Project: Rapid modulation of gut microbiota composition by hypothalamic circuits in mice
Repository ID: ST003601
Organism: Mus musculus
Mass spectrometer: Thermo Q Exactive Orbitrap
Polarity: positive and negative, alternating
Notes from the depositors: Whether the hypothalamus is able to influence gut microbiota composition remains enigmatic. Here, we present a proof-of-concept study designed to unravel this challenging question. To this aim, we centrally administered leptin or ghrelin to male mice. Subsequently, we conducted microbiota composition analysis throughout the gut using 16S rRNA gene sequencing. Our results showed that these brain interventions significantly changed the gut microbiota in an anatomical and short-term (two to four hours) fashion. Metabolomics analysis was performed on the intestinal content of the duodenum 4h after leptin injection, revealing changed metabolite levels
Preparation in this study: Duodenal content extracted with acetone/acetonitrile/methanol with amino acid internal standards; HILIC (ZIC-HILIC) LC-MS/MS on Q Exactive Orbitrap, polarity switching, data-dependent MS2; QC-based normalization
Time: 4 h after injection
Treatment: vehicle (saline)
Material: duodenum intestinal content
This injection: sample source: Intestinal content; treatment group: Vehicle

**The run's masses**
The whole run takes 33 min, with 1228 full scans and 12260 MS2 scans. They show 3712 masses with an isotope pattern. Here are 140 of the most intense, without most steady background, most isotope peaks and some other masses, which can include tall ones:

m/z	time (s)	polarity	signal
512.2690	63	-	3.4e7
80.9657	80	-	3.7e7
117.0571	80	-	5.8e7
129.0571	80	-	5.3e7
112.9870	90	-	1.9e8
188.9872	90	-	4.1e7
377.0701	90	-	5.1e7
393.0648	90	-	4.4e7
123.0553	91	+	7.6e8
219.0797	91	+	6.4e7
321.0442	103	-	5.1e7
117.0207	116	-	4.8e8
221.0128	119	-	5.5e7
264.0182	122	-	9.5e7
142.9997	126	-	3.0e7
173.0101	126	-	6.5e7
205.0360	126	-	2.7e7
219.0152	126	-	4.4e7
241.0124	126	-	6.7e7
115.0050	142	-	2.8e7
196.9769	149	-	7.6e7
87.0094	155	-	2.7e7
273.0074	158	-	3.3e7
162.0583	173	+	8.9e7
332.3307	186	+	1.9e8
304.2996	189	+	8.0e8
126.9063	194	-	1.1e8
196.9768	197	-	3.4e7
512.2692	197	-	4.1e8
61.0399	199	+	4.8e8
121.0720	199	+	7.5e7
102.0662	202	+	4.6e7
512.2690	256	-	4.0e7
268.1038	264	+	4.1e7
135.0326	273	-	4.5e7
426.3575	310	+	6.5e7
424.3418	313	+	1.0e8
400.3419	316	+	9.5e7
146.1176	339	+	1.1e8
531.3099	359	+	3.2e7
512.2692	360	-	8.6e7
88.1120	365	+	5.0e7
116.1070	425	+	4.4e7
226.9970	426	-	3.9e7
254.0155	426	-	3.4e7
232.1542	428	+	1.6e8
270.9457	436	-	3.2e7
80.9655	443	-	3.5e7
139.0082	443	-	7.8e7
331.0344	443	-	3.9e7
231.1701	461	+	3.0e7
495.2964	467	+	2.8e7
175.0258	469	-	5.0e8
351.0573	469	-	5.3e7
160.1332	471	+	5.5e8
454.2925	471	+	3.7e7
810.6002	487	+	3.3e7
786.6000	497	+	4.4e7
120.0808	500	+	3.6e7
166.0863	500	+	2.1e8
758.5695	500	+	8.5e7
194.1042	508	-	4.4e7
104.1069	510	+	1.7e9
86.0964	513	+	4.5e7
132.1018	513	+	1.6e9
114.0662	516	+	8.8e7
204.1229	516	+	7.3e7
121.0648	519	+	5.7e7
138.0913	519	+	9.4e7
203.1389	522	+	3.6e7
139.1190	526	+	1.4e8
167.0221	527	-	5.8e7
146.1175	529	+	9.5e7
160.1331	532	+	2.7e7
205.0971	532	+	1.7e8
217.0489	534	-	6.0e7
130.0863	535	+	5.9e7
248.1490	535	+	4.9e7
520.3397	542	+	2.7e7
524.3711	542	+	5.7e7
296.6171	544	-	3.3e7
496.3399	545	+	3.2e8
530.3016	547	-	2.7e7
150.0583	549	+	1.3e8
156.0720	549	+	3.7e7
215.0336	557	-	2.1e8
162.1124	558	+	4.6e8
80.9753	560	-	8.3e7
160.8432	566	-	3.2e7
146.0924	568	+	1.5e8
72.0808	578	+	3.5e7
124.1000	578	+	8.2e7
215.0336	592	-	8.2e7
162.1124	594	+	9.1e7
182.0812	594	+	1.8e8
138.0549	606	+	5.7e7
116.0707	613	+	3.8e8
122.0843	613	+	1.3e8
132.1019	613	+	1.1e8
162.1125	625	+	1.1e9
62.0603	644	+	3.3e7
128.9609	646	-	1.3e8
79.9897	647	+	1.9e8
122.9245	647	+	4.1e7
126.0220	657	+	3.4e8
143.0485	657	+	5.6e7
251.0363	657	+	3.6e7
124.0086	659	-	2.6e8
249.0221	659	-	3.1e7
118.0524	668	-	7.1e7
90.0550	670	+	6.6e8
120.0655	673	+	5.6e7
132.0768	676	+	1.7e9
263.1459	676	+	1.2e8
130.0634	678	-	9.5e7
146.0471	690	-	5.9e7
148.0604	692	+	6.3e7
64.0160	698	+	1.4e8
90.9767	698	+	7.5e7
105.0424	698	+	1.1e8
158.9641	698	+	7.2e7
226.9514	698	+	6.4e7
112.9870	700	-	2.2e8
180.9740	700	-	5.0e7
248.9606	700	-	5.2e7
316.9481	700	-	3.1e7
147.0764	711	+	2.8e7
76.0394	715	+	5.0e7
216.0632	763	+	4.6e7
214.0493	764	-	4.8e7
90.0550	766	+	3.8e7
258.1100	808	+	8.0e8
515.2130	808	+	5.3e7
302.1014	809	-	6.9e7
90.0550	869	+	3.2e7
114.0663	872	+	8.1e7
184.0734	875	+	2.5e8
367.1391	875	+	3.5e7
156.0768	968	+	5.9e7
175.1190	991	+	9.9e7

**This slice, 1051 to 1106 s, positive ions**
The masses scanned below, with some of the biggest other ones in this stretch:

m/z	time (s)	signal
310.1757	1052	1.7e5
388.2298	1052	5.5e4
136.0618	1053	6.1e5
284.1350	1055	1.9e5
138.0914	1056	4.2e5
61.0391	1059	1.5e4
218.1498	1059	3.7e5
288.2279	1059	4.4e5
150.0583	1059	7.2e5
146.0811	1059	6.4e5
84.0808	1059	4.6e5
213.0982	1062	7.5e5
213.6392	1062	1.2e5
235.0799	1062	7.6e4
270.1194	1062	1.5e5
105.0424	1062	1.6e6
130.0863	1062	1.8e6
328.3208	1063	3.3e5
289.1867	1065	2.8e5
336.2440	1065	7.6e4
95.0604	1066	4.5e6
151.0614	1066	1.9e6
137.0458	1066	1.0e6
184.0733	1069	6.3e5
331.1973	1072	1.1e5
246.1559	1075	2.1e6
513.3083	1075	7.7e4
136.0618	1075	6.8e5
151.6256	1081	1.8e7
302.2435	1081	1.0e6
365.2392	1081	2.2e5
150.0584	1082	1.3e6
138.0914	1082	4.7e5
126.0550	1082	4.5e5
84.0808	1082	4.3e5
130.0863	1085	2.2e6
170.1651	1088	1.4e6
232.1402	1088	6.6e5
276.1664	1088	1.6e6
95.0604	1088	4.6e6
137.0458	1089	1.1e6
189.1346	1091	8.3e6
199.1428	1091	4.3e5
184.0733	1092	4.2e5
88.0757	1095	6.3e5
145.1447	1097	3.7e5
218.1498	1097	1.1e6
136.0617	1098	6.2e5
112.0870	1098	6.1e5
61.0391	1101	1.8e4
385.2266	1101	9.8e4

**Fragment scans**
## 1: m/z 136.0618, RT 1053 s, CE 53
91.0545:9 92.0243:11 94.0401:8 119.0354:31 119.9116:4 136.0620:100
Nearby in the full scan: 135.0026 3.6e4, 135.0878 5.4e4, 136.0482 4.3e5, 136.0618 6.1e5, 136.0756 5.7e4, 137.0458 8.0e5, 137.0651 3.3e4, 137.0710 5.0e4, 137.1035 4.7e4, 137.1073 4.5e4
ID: The ion is C5H6N5+. Likely class: Imidazopyrimidines.
Peaks:
  92.0243 = C4H2N3+ (loss of CH4N2)
  94.0401 = C4H4N3+ (loss of CH2N2)
  119.0354 = C5H3N4+ (loss of NH3)
  136.0620 = precursor

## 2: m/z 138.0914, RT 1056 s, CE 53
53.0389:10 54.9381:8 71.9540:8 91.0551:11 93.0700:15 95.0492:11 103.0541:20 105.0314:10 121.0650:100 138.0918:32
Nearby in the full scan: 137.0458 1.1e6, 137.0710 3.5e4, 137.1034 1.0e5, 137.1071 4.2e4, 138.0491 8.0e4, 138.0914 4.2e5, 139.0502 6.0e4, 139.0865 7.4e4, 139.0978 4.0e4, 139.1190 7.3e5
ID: The ion is C8H12NO+. Likely class: Benzene and substituted derivatives.
Peaks:
  53.0389 = C4H5+ (loss of C4H7NO)
  91.0551 = C7H7+ (loss of CH5NO)
  93.0700 = C7H9+ (loss of CH3NO)
  95.0492 = C6H7O+ (loss of C2H5N)
  103.0541 = C8H7+ (loss of H2O + NH3)
  121.0650 = C8H9O+ (loss of NH3)
  138.0918 = precursor

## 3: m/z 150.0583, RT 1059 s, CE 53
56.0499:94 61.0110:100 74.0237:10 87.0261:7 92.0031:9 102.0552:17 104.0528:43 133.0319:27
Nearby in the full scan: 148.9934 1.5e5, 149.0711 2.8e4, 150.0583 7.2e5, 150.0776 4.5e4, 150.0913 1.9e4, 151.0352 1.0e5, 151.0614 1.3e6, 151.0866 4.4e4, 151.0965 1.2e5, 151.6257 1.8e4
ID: Putatively Methionine (C5H11NO2S, [M+H]+): C(=O)(O)C(N)CCSC. Class: Organic acids and derivatives > Carboxylic acids and derivatives.
Peaks:
  56.0499 = C3H6N+ (loss of C2H6O2S)
  61.0110 = C2H5S+ (loss of C3H7NO2)
  74.0237 = C2H4NO2+ (loss of C3H8S)
  87.0261 = C4H7S+ (loss of CH5NO2)
  102.0552 = C4H8NO2+ (loss of CH4S)
  104.0528 = C4H10NS+ (loss of CH2O2)
  133.0319 = C5H9O2S+ (loss of NH3)

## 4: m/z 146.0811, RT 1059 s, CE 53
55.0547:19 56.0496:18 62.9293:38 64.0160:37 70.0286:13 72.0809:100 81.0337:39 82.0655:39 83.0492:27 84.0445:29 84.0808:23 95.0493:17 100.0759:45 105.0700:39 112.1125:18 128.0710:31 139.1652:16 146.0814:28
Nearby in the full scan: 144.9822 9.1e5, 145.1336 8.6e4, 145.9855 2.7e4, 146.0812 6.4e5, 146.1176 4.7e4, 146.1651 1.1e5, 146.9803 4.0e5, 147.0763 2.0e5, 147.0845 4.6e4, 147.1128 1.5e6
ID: The ion is C6H12NO3+.
Peaks:
  55.0547 = C4H7+ (loss of C2H5NO3)
  56.0496 = C3H6N+ (loss of C3H6O3)
  70.0286 = C3H4NO+ (loss of C3H8O2)
  72.0809 = C4H10N+ (loss of C2H2O3)
  81.0337 = C5H5O+
  82.0655 = C5H8N+ (loss of CH2O2 + H2O)
  83.0492 = C5H7O+ (loss of CH5NO2)
  84.0445 = C4H6NO+ (loss of C2H6O2)
  84.0808 = C5H10N+ (loss of CH2O3)
  100.0759 = C5H10NO+ (loss of CH2O2)
  128.0710 = C6H10NO2+ (loss of H2O)
  146.0814 = precursor

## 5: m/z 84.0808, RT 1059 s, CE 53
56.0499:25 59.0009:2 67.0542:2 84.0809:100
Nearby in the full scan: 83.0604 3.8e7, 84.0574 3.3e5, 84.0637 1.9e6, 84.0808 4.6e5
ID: The ion is C5H10N+. Possibly formed in the source.
Peaks:
  56.0499 = C3H6N+ (loss of C2H4)
  67.0542 = C5H7+ (loss of NH3)
  84.0809 = precursor

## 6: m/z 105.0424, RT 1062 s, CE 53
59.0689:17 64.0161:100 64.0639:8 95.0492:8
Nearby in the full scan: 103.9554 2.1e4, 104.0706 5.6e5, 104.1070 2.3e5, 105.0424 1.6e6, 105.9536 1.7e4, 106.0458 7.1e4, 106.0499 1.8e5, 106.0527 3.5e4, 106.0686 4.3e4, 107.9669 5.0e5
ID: The ion is C4H6N2Na+. This ion alone may not settle the call.
Peaks:
  64.0161 = C2H3NNa+ (loss of C2H3N)

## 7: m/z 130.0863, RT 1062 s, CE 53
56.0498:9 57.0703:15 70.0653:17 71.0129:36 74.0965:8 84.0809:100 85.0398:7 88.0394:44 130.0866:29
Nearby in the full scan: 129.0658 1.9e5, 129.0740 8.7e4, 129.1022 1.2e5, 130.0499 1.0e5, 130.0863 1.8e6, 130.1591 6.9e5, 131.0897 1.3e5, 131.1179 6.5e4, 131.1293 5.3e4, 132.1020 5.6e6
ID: The ion is C6H12NO2+. Likely class: Carboxylic acids and derivatives.
Peaks:
  56.0498 = C3H6N+ (loss of C3H6O2)
  57.0703 = C4H9+ (loss of C2H3NO2)
  70.0653 = C4H8N+ (loss of C2H4O2)
  71.0129 = C3H3O2+ (loss of C3H9N)
  74.0965 = C4H12N+ (loss of C2O2)
  84.0809 = C5H10N+ (loss of CH2O2)
  88.0394 = C3H6NO2+ (loss of C3H6)
  130.0866 = precursor

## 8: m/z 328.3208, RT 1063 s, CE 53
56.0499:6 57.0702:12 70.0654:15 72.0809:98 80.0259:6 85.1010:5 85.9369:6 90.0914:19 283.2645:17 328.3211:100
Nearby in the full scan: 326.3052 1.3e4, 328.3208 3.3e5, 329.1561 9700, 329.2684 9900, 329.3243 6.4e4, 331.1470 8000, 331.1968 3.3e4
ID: Likely formula C20H41NO2 ([M+H]+, ion C20H42NO2+). Likely class: Fatty Acyls.
Peaks:
  56.0499 = C3H6N+
  57.0702 = C4H9+
  70.0654 = C4H8N+
  72.0809 = C4H10N+
  85.1010 = C6H13+
  90.0914 = C4H12NO+
  328.3211 = precursor
Possible structures for C20H41NO2 [M+H]+ (probability):
  2-(dimethylamino)ethyl hexadecanoate, CCCCCCCCCCCCCCCC(=O)OCCN(C)C 0.16
  1-(dimethylamino)ethyl hexadecanoate, CCCCCCCCCCCCCCCC(=O)OC(C)N(C)C 0.09
  something else 0.75

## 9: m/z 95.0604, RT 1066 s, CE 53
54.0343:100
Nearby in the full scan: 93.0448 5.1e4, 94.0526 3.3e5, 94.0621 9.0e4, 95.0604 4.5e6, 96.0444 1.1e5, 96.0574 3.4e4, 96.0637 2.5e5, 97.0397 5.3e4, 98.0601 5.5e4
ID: The ion is C5H7N2+.
Peaks:
  54.0343 = C3H4N+ (loss of C2H3N)

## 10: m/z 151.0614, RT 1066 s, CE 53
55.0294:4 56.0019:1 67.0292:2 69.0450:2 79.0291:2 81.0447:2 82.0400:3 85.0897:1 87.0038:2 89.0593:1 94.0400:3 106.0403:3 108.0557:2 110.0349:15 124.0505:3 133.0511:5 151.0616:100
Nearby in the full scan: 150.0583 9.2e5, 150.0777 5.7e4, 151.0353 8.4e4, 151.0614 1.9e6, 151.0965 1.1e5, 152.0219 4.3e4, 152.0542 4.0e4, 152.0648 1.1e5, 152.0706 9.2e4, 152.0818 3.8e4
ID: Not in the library, but it fragments like Hypoxanthine (O=c1[nH]cnc2[nH]cnc12) offset by +14.0157 = +CH2. So [M+H]+ of C6H6N4O. The formula is firmer than the structure.
Peaks:
  55.0294 = C2H3N2+ (loss of C4H4N2O)
  67.0292 = C3H3N2+ (loss of C3H4N2O)
  69.0450 = C3H5N2+ (loss of C3H2N2O)
  79.0291 = C4H3N2+ (loss of C2H4N2O)
  81.0447 = C4H5N2+ (loss of C2H2N2O)
  82.0400 = C3H4N3+ (loss of C3H3NO)
  94.0400 = C4H4N3+ (loss of C2H3NO)
  106.0403 = C5H4N3+ (loss of CH3NO)
  108.0557 = C5H6N3+ (loss of HNCO)
  110.0349 = C4H4N3O+ (loss of C2H3N)
  124.0505 = C5H6N3O+ (loss of HCN)
  133.0511 = C6H5N4+ (loss of H2O)
  151.0616 = precursor

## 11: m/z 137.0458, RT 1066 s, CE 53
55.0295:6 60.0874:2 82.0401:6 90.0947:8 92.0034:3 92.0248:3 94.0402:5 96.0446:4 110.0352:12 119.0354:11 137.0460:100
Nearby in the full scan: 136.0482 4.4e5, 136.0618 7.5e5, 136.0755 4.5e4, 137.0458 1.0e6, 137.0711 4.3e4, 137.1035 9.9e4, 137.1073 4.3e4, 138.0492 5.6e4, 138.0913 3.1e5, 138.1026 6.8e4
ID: [M+H]+ of C5H4N4O, probably Hypoxanthine, Oc1ncnc2nc[nH]c12. Likely class: Imidazopyrimidines.
Peaks:
  55.0295 = C2H3N2+ (loss of C3H2N2O)
  82.0401 = C3H4N3+ (loss of C2HNO)
  92.0248 = C4H2N3+ (loss of CH3NO)
  94.0402 = C4H4N3+ (loss of HNCO)
  110.0352 = C4H4N3O+ (loss of HCN)
  119.0354 = C5H3N4+ (loss of H2O)
  137.0460 = precursor
Possible structures for C5H4N4O [M+H]+ (probability):
  Hypoxanthine, Oc1ncnc2nc[nH]c12 0.82
  Allopurinol, Oc1ncnc2n[nH]cc12 0.06
  something else 0.12

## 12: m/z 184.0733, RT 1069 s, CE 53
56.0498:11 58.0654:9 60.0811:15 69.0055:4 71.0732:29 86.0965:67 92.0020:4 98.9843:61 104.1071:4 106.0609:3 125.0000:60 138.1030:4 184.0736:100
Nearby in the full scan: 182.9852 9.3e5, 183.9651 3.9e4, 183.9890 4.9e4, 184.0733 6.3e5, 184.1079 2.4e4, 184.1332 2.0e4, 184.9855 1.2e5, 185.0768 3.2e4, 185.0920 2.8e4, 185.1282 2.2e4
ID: The ion is C5H15NO4P+.
Peaks:
  56.0498 = C3H6N+
  58.0654 = C3H8N+
  60.0811 = C3H10N+
  86.0965 = C5H12N+ (loss of H3PO4)
  98.9843 = H4O4P+ (loss of C5H11N)
  104.1071 = C5H14NO+ (loss of HPO3)
  125.0000 = C2H6O4P+ (loss of C3H9N)
  184.0736 = precursor

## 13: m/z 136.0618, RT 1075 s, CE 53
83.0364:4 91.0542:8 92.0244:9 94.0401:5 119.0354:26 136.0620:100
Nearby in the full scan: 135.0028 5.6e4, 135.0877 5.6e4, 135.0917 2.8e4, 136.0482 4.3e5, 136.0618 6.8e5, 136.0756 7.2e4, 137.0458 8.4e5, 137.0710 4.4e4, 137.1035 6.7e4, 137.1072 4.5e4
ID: The ion is C5H6N5+. Likely class: Imidazopyrimidines.
Peaks:
  92.0244 = C4H2N3+ (loss of CH4N2)
  94.0401 = C4H4N3+ (loss of CH2N2)
  119.0354 = C5H3N4+ (loss of NH3)
  136.0620 = precursor

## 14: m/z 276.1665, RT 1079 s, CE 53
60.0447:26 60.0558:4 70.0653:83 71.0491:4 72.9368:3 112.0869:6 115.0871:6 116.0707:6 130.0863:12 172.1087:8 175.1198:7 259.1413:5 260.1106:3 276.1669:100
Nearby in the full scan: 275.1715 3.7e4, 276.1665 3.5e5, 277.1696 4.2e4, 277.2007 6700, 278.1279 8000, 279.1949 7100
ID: Likely formula C10H21N5O4 ([M+H]+, ion C10H22N5O4+). Likely class: Carboxylic acids and derivatives.
Peaks:
  60.0447 = C2H6NO+
  70.0653 = C4H8N+
  71.0491 = C4H7O+
  112.0869 = C5H10N3+
  115.0871 = C5H11N2O+
  116.0707 = C5H10NO2+
  130.0863 = C6H12NO2+
  172.1087 = C7H14N3O2+
  175.1198 = C6H15N4O2+
  259.1413 = C10H19N4O4+ (loss of NH3)
  276.1669 = precursor

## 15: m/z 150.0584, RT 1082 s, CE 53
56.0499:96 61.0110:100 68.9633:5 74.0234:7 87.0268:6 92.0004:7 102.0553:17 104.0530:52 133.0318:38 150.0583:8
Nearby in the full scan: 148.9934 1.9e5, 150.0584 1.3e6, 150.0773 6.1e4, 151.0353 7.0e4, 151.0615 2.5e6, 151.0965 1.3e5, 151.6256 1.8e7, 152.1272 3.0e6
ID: Level 2: Methionine | C5H11NO2S | [M+H]+ | CSCCC(N)C(=O)O. Belongs to Carboxylic acids and derivatives.
Peaks:
  56.0499 = C3H6N+ (loss of C2H6O2S)
  61.0110 = C2H5S+ (loss of C3H7NO2)
  102.0553 = C4H8NO2+ (loss of CH4S)
  104.0530 = C4H10NS+ (loss of CH2O2)
  133.0318 = C5H9O2S+ (loss of NH3)
  150.0583 = precursor

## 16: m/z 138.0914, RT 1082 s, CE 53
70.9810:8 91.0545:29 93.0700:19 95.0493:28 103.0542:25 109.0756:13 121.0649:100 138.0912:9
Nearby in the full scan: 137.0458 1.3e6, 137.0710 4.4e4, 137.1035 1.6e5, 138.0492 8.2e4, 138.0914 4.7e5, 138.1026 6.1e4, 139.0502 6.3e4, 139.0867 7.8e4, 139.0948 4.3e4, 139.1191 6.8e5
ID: The ion is C8H12NO+. Likely class: Benzene and substituted derivatives.
Peaks:
  91.0545 = C7H7+ (loss of CH5NO)
  93.0700 = C7H9+ (loss of CH3NO)
  95.0493 = C6H7O+ (loss of C2H5N)
  103.0542 = C8H7+ (loss of H2O + NH3)
  121.0649 = C8H9O+ (loss of NH3)
  138.0912 = precursor

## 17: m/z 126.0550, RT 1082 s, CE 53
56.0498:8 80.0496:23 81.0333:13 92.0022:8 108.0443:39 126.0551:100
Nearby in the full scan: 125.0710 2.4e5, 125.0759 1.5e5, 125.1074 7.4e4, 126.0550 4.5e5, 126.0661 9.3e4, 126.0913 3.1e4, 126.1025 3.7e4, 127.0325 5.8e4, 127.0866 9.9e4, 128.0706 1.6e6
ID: The ion is C6H8NO2+.
Peaks:
  56.0498 = C3H6N+ (loss of C3H2O2)
  80.0496 = C5H6N+ (loss of CH2O2)
  81.0333 = C5H5O+ (loss of CH3NO)
  108.0443 = C6H6NO+ (loss of H2O)
  126.0551 = precursor

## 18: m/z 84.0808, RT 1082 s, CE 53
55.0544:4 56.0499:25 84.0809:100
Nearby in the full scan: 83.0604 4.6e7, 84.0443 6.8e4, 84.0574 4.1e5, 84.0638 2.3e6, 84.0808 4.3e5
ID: The ion is C5H10N+.
Peaks:
  55.0544 = C4H7+ (loss of CH3N)
  56.0499 = C3H6N+ (loss of C2H4)
  84.0809 = precursor

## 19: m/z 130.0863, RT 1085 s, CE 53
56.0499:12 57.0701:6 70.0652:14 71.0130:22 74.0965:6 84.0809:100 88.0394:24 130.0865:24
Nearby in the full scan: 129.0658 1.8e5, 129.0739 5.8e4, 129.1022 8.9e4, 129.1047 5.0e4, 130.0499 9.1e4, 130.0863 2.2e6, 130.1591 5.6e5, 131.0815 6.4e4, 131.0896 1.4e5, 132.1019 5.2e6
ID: The ion is C6H12NO2+. Likely class: Carboxylic acids and derivatives.
Peaks:
  56.0499 = C3H6N+ (loss of C3H6O2)
  57.0701 = C4H9+ (loss of C2H3NO2)
  70.0652 = C4H8N+ (loss of C2H4O2)
  71.0130 = C3H3O2+ (loss of C3H9N)
  74.0965 = C4H12N+ (loss of C2O2)
  84.0809 = C5H10N+ (loss of CH2O2)
  88.0394 = C3H6NO2+ (loss of C3H6)
  130.0865 = precursor

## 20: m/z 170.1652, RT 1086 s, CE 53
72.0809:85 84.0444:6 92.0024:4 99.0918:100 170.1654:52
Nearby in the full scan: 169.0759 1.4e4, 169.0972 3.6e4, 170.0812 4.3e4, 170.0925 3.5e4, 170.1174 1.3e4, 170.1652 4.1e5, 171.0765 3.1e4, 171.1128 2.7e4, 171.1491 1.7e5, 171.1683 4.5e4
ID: The ion is C9H20N3+.
Peaks:
  72.0809 = C4H10N+ (loss of C5H10N2)
  99.0918 = C5H11N2+ (loss of C4H9N)
  170.1654 = precursor

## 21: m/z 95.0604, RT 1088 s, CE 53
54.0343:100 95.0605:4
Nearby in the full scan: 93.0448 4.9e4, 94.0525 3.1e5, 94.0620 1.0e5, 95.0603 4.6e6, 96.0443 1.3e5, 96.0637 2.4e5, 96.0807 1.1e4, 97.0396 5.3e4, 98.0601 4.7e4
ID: The ion is C5H7N2+.
Peaks:
  54.0343 = C3H4N+ (loss of C2H3N)
  95.0605 = precursor

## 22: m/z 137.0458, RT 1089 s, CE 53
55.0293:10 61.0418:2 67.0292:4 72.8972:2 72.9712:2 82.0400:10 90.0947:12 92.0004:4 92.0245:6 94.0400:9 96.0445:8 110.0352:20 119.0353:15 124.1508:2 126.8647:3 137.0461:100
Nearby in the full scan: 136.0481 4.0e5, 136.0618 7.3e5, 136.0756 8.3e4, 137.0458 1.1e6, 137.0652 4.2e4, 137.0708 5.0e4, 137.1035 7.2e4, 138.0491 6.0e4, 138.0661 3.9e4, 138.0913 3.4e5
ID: [M+H]+ of C5H4N4O, probably Hypoxanthine, Oc1ncnc2nc[nH]c12. Likely class: Imidazopyrimidines.
Peaks:
  55.0293 = C2H3N2+ (loss of C3H2N2O)
  67.0292 = C3H3N2+ (loss of C2H2N2O)
  82.0400 = C3H4N3+ (loss of C2HNO)
  92.0004 = C4N2O+•
  92.0245 = C4H2N3+ (loss of CH3NO)
  94.0400 = C4H4N3+ (loss of HNCO)
  110.0352 = C4H4N3O+ (loss of HCN)
  119.0353 = C5H3N4+ (loss of H2O)
  137.0461 = precursor
Possible structures for C5H4N4O [M+H]+ (probability):
  Hypoxanthine, Oc1ncnc2nc[nH]c12 0.81
  Allopurinol, Oc1ncnc2n[nH]cc12 0.06
  something else 0.13

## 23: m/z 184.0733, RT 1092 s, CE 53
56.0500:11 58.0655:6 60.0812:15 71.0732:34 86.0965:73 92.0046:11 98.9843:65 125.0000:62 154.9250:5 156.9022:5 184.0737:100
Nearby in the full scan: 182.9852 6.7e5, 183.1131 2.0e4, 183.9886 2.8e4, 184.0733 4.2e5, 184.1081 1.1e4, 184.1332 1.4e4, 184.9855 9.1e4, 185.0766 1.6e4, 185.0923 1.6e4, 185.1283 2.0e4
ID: The ion is C5H15NO4P+.
Peaks:
  56.0500 = C3H6N+
  58.0655 = C3H8N+
  60.0812 = C3H10N+
  86.0965 = C5H12N+ (loss of H3PO4)
  98.9843 = H4O4P+ (loss of C5H11N)
  125.0000 = C2H6O4P+ (loss of C3H9N)
  184.0737 = precursor

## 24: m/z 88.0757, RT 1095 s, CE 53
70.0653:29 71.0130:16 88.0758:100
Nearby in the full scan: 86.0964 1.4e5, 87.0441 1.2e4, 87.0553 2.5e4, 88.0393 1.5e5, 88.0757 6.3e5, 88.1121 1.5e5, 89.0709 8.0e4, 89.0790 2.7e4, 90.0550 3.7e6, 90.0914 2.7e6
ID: Likely formula C4H9NO ([M+H]+, ion C4H10NO+).
Peaks:
  70.0653 = C4H8N+ (loss of H2O)
  88.0758 = precursor
Possible structures for C4H9NO [M+H]+ (probability):
  2-(1-Aziridinyl)ethanol, OCCN1CC1 0.15
  pyrrolidin-3-ol, OC1CCNC1 0.06
  Morpholine, C1COCCN1 0.06
  3-aminobutan-2-one, CC(=O)C(C)N 0.04
  something else 0.69

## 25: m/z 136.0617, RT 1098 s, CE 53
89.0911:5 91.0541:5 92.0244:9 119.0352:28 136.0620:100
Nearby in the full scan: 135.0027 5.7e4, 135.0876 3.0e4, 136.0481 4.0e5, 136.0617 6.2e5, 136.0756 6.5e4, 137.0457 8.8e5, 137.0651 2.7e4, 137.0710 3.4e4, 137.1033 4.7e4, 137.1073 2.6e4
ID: The ion is C5H6N5+. Likely class: Imidazopyrimidines.
Peaks:
  92.0244 = C4H2N3+ (loss of CH4N2)
  119.0352 = C5H3N4+ (loss of NH3)
  136.0620 = precursor

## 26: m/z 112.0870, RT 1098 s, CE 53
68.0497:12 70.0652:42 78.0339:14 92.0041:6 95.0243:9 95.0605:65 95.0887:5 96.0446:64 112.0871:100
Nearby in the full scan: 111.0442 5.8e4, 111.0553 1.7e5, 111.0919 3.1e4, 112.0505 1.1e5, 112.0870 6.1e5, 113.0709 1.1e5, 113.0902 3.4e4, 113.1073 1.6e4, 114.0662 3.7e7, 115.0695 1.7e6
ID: The ion is C5H10N3+. Possibly formed in the source.
Peaks:
  68.0497 = C4H6N+ (loss of CH4N2)
  70.0652 = C4H8N+ (loss of CH2N2)
  95.0605 = C5H7N2+ (loss of NH3)
  112.0871 = precursor

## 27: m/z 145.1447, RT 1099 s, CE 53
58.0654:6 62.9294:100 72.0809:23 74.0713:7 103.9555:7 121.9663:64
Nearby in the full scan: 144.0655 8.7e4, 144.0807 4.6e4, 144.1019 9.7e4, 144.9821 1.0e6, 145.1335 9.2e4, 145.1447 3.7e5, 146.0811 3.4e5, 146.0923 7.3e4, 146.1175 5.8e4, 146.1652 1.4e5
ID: Best ion formula, uncertain: C6H17N4+. The call may need more than this one scan. Some main peaks are unassigned, so the spectrum may be mixed. The spectrum may be mixed.

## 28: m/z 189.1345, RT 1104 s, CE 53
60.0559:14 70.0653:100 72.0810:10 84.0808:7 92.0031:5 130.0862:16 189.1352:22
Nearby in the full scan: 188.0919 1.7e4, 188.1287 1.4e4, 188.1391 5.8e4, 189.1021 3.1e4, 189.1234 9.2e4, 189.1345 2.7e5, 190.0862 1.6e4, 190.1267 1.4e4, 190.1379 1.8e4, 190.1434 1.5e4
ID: Likely formula C7H16N4O2 ([M+H]+, ion C7H17N4O2+). Likely class: Carboxylic acids and derivatives.
Peaks:
  70.0653 = C4H8N+
  72.0810 = C4H10N+
  84.0808 = C5H10N+
  130.0862 = C6H12NO2+ (loss of CH5N3)
  189.1352 = precursor
Possible structures for C7H16N4O2 [M+H]+ (probability):
  Arginine methyl ester, COC(=O)C(N)CCCN=C(N)N 0.22
  something else 0.78

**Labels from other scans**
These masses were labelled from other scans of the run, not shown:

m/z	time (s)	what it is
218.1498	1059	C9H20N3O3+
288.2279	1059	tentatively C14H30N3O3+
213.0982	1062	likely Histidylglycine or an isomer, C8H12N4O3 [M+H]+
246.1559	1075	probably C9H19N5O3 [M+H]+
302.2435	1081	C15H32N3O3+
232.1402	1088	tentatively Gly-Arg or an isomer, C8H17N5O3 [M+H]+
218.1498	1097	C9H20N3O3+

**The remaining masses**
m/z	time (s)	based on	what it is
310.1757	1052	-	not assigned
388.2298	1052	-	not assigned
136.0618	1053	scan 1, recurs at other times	C5H6N5+ (perhaps background, or a peak's tail)
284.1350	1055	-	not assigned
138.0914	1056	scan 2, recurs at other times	C8H12NO+ (perhaps background, or a peak's tail)
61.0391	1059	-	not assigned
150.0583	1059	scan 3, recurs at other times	putatively Methionine, C5H11NO2S [M+H]+ (perhaps background, or a peak's tail)
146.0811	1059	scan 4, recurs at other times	C6H12NO3+ (perhaps background, or a peak's tail)
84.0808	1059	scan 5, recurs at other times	C5H10N+ (perhaps background, or a peak's tail)
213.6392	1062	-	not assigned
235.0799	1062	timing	probably [M+Na]+ of the molecule that gives 213.0982 (likely Histidylglycine or an isomer)
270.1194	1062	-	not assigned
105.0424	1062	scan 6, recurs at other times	probably C4H6N2Na+ (perhaps background, or a peak's tail)
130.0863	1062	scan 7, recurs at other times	C6H12NO2+ (perhaps background, or a peak's tail)
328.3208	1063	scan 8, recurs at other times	probably C20H41NO2 [M+H]+ (perhaps background, or a peak's tail)
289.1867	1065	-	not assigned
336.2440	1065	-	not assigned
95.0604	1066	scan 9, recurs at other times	C5H7N2+ (perhaps background, or a peak's tail)
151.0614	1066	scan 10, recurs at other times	probably C6H6N4O [M+H]+ (perhaps background, or a peak's tail)
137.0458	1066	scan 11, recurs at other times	likely Hypoxanthine, C5H4N4O [M+H]+ (perhaps background, or a peak's tail)
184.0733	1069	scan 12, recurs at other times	C5H15NO4P+ (perhaps background, or a peak's tail)
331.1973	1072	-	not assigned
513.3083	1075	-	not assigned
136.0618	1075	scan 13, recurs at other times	C5H6N5+ (perhaps background, or a peak's tail)
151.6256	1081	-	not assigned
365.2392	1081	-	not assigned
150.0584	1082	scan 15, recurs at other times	putatively Methionine, C5H11NO2S [M+H]+ (perhaps background, or a peak's tail)
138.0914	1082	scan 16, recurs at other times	C8H12NO+ (perhaps background, or a peak's tail)
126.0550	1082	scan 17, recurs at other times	C6H8NO2+ (perhaps background, or a peak's tail)
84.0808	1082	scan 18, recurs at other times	C5H10N+ (perhaps background, or a peak's tail)
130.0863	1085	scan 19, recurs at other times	C6H12NO2+ (perhaps background, or a peak's tail)
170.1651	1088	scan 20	C9H20N3+
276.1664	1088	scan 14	probably C10H21N5O4 [M+H]+
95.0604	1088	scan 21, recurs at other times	C5H7N2+ (perhaps background, or a peak's tail)
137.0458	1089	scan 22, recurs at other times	likely Hypoxanthine, C5H4N4O [M+H]+ (perhaps background, or a peak's tail)
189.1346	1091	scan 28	probably C7H16N4O2 [M+H]+
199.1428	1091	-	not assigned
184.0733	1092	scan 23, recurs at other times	C5H15NO4P+ (perhaps background, or a peak's tail)
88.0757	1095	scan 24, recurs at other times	probably C4H9NO [M+H]+ (perhaps background, or a peak's tail)
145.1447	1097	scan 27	tentatively C6H17N4+ (the spectrum may be mixed)
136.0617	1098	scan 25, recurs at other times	C5H6N5+ (perhaps background, or a peak's tail)
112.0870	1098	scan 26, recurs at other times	C5H10N3+ (perhaps background, or a peak's tail)
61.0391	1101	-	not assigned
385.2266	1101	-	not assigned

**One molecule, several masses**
- At 1062 s, 2 masses probably come from one molecule, likely Histidylglycine or an isomer (C8H12N4O3): 213.0982 [M+H]+ and 235.0799 [M+Na]+.